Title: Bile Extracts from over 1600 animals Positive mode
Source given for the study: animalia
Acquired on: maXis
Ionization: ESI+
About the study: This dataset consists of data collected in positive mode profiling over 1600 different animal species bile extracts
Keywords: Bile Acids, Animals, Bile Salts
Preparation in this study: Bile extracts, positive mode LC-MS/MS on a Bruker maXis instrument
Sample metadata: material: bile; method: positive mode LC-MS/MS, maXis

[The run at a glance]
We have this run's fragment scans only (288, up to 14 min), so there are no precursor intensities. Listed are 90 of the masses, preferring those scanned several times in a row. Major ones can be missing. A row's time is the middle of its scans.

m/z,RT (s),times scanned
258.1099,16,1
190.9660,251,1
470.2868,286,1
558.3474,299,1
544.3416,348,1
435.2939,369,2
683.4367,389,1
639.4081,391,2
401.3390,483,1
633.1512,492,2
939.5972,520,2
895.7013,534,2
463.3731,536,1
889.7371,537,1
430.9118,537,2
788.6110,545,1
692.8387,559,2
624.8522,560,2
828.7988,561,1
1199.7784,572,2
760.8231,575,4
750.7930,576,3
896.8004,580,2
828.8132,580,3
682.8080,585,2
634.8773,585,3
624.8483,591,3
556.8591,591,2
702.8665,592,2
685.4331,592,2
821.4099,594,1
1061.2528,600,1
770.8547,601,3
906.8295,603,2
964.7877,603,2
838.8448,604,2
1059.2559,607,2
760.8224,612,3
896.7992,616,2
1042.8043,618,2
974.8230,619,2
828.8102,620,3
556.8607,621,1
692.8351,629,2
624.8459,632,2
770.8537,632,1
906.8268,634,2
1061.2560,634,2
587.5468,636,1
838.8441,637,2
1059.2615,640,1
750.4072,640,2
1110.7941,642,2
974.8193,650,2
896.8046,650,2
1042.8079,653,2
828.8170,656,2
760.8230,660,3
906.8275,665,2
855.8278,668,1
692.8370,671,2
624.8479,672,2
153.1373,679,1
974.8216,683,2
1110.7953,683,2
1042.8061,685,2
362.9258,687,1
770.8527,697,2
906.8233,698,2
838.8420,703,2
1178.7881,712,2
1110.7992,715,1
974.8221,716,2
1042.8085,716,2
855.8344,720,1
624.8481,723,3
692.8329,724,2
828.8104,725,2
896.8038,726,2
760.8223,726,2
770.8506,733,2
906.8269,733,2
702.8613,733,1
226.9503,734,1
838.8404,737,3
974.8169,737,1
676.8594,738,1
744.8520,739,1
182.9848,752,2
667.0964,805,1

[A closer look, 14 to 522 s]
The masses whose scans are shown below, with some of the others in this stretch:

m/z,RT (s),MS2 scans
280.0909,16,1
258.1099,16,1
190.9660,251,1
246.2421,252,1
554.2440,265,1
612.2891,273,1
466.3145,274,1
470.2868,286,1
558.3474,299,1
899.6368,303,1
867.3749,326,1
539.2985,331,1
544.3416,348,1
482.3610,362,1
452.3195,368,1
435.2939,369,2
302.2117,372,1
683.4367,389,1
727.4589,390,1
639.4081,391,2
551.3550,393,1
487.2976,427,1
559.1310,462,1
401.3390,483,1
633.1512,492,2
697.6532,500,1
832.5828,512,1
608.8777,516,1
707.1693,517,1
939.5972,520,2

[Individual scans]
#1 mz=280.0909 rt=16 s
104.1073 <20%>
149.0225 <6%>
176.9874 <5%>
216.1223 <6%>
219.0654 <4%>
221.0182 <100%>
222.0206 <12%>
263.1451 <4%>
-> Tentatively Glycero-3-phosphocholine, C[N+](C)(C)CCOP(=O)([O-])OCC(O)CO (C8H20NO6P, [M+Na]+). (p = 0.64).
Ranked candidates for C8H20NO6P [M+Na]+:
- Glycero-3-phosphocholine, C[N+](C)(C)CCOP(=O)([O-])OCC(O)CO (0.64)
- beta-glycerylphosphocholine, C[N+](C)(C)CCOP(=O)([O-])OC(CO)CO (0.09)
- none of these (0.27)
Peaks:
- m/z 104.1073 C5H14NO+ (C3H6NaO5P lost)
- m/z 221.0182 C5H11NaO6P+ (C3H9N lost)

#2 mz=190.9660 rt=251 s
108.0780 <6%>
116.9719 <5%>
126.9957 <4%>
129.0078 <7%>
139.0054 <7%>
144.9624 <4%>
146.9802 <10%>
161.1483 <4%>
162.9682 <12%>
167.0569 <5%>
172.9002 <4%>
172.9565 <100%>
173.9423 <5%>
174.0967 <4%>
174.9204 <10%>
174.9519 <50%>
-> Ion C7H5Cl2O2+, likely [M+H]+ of C7H4Cl2O2; structure open. (p = 0.92). Class: Benzene and substituted derivatives. This scan alone may not settle the call.
Ranked candidates for C7H4Cl2O2 [M+H]+:
- 2,4-Dichlorobenzoic acid, O=C(O)c1ccc(Cl)cc1Cl (0.41)
- 2,6-dichlorobenzoic acid, O=C(O)c1c(Cl)cccc1Cl (0.05)
- 2,5-dichlorobenzoic acid, O=C(O)c1cc(Cl)ccc1Cl (0.05)
- none of these (0.49)
Peaks:
- m/z 126.9957 C6H4ClO+ (CHClO lost)
- m/z 172.9565 C7H3Cl2O+ (H2O lost)

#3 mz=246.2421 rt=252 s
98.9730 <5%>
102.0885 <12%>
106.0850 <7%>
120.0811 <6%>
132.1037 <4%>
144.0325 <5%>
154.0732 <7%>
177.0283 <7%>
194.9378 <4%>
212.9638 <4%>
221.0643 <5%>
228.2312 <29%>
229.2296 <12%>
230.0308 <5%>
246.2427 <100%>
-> Ion formula C14H32NO2+; adduct and structure open.

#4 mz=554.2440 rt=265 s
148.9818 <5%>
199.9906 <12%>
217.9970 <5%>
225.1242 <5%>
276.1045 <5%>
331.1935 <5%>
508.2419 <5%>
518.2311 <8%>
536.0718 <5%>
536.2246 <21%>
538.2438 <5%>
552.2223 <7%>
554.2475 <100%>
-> Tentative composition C29H36N3O8+. This scan alone may not settle the call.

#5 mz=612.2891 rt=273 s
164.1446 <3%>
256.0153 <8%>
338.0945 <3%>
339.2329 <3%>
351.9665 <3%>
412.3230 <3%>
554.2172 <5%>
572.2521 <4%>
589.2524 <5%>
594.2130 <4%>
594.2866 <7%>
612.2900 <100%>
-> Tentatively CC(CCC(O)C(C)C(=O)NCCS(=O)(=O)O)C1CCC2C3C(O)CC4CC(O)CCC4(C)C3CC(O)C12C (C29H51NO8S, [M+K]+). This ion alone may not settle the call. (p = 0.52).
Peaks:
- m/z 164.1446 C11H18N+
- m/z 339.2329 C20H35O2S+
- m/z 554.2172 C25H41KNO8S+ (C4H10 lost)
- m/z 594.2866 C29H49KNO7S+ (H2O lost)
- m/z 612.2900 C29H51KNO8S+ (precursor)

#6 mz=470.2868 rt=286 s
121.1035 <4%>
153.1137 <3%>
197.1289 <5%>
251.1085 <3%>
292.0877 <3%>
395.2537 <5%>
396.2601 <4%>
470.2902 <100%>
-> Tentative composition C26H41NNaO5+. This scan alone may not settle the call. (p = 0.86).
Peaks:
- m/z 251.1085 C17H15O2+
- m/z 395.2537 C24H36NaO3+ (C2H5NO2 lost)
- m/z 470.2902 C26H41NNaO5+ (precursor)

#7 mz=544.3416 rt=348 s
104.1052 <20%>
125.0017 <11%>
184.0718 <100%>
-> Ion C28H51NO7P+, likely [M+H]+ of C28H50NO7P; structure open. This scan alone may not settle the call. (p = 0.82).
Peaks:
- m/z 184.0718 C5H15NO4P+

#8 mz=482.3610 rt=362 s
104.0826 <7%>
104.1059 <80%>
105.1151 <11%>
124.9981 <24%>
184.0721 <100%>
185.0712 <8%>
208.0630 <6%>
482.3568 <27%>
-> Probably LPC O-16:0, C24H52NO6P, as [M+H]+. (p = 0.88).
Peaks:
- m/z 104.1059 C5H14NO+
- m/z 124.9981 C2H6O4P+
- m/z 184.0721 C5H15NO4P+
- m/z 482.3568 C24H53NO6P+ (precursor)

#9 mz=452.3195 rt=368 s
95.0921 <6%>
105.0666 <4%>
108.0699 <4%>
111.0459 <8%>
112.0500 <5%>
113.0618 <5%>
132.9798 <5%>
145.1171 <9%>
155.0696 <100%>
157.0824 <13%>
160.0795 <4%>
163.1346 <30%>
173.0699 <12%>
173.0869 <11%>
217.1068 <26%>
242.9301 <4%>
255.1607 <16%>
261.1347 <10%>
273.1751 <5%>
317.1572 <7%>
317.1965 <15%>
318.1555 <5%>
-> Ion formula C22H46NO8+; adduct and structure open. This scan alone may not settle the call. (p = 0.98).
Peaks:
- m/z 155.0696 C8H11O3+
- m/z 217.1068 C10H17O5+

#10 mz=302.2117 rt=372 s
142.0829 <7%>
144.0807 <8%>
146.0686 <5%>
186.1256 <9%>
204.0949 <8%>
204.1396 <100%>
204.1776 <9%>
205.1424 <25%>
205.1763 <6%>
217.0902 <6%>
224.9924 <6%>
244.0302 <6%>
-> Ranked ion formulas (unconfirmed): C19H28NO2+, score 0.46.

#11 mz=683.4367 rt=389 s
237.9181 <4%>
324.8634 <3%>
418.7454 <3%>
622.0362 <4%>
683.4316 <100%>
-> Ion formula C35H64NaO11+; adduct and structure open. This ion alone may not settle the call.

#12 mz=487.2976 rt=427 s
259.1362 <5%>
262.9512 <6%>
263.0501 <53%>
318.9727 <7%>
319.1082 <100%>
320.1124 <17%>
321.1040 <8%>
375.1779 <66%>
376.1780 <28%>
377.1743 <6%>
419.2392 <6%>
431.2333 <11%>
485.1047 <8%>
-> Tentatively CC(C)(C)c1cc2c(c(C(C)(C)C)c1)OP(=O)(O)Oc1c(cc(C(C)(C)C)cc1C(C)(C)C)C2 (C29H43O4P, [M+H]+). (p = 0.58). Class: Organic phosphoric acids and derivatives.
Ranked candidates for C29H43O4P [M+H]+:
- CC(C)(C)c1cc2c(c(C(C)(C)C)c1)OP(=O)(O)Oc1c(cc(C(C)(C)C)cc1C(C)(C)C)C2 (0.58)
- none of these (0.42)
Peaks:
- m/z 319.1082 C17H20O4P+ (C12H24 lost)
- m/z 431.2333 C25H36O4P+ (C4H8 lost)

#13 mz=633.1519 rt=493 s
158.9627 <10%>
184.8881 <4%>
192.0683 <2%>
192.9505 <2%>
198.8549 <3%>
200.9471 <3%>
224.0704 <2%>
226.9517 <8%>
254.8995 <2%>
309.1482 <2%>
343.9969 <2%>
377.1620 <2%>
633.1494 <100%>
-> Likely siloxane background ion. This scan alone may not settle the call. (p = 0.92)

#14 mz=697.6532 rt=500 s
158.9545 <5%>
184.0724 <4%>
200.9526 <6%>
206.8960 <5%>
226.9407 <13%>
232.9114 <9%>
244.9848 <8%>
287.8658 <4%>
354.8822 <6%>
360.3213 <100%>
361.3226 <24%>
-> Ion formula C44H86N2NaO2+; adduct and structure open. This ion alone may not settle the call. (p = 0.93).
Peaks:
- m/z 360.3213 C22H43NNaO+

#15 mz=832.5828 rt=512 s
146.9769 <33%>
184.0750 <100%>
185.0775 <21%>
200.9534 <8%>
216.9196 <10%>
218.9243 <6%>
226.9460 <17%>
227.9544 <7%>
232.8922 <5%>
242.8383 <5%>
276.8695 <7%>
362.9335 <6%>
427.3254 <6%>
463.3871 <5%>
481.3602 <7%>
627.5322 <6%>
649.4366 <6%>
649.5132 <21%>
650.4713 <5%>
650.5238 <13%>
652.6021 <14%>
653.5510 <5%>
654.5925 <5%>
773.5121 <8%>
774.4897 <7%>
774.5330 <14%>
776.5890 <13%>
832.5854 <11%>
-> Ion C48H83NO8P+, likely [M+H]+ of C48H82NO8P; structure open. (p = 0.85). Class: Glycerophospholipids.
Peaks:
- m/z 184.0750 C12H10NO+
- m/z 463.3871 C26H56O4P+
- m/z 627.5322 C41H71O4+
- m/z 652.6021 C44H78NO2+ (C4H5O6P lost)
- m/z 773.5121 C45H74O8P+ (C3H9N lost)
- m/z 776.5890 C46H83NO6P+ (C2O2 lost)
- m/z 832.5854 C48H83NO8P+ (precursor)

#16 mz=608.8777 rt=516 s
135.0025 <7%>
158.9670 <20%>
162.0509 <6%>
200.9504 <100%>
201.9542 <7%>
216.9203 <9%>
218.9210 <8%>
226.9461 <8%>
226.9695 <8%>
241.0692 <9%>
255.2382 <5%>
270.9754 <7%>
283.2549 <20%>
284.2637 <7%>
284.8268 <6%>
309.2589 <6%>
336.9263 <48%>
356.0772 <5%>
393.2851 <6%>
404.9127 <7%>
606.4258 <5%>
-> Likely inorganic or metal-containing ion. (p = 0.80)

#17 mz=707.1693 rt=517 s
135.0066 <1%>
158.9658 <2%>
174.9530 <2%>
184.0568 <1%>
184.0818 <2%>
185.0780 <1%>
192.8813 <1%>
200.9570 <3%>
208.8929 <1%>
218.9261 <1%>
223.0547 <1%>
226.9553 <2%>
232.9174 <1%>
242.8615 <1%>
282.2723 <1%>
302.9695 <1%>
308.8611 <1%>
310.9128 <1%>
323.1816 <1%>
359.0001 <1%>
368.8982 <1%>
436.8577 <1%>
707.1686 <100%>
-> Likely siloxane background ion. This scan alone may not settle the call. (p = 0.93)

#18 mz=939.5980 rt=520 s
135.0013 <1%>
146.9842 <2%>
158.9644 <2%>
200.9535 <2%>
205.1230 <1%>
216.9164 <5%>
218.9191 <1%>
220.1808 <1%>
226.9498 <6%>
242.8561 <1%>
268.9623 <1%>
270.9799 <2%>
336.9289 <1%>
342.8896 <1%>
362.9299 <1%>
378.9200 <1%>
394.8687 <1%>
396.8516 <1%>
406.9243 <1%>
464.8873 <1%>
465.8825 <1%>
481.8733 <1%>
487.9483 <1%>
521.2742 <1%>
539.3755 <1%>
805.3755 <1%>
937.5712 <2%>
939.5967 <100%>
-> Tentative composition C51H88O13P+. This scan alone may not settle the call.

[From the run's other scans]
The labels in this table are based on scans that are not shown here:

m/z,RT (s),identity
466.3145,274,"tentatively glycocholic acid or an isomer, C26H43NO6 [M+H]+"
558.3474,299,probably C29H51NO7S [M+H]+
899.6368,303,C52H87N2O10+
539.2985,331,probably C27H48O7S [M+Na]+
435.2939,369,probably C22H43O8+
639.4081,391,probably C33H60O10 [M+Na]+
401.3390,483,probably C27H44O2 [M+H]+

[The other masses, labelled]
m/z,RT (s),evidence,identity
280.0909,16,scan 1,"tentatively Glycero-3-phosphocholine, C8H20NO6P [M+Na]+"
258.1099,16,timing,probably [M+H]+ of the molecule that gives 280.0909 (tentatively Glycero-3-phosphocholine)
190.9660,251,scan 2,probably C7H4Cl2O2 [M+H]+
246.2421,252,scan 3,probably C14H32NO2+
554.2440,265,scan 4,tentatively C29H36N3O8+
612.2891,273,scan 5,"tentatively CC(CCC(O)C(C)C(=O)NCCS(=O)(=O)O)C1CCC2C3C(O)CC4CC(O)CCC4(C)C3CC(O)C12C, C29H51NO8S [M+K]+"
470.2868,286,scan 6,tentatively C26H41NNaO5+
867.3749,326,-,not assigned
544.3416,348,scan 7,probably C28H50NO7P [M+H]+
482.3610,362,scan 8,"likely LPC O-16:0, C24H52NO6P [M+H]+"
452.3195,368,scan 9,probably C22H46NO8+
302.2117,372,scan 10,not assigned
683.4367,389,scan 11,probably C35H64NaO11+
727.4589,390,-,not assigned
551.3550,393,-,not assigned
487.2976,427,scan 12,"tentatively CC(C)(C)c1cc2c(c(C(C)(C)C)c1)OP(=O)(O)Oc1c(cc(C(C)(C)C)cc1C(C)(C)C)C2, C29H43O4P [M+H]+, usually a lab contaminant"
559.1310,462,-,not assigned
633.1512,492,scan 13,probably a siloxane background ion
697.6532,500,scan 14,probably C44H86N2NaO2+
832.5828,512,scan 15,probably C48H82NO8P [M+H]+
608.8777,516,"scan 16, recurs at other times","probably an inorganic or metal-containing ion (perhaps background, or a peak's tail)"
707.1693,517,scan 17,probably a siloxane background ion
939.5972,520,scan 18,tentatively C51H88O13P+

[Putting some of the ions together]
- At 16 s, 2 masses probably come from one molecule, tentatively Glycero-3-phosphocholine (C8H20NO6P): 280.0909 [M+Na]+ and 258.1099 [M+H]+.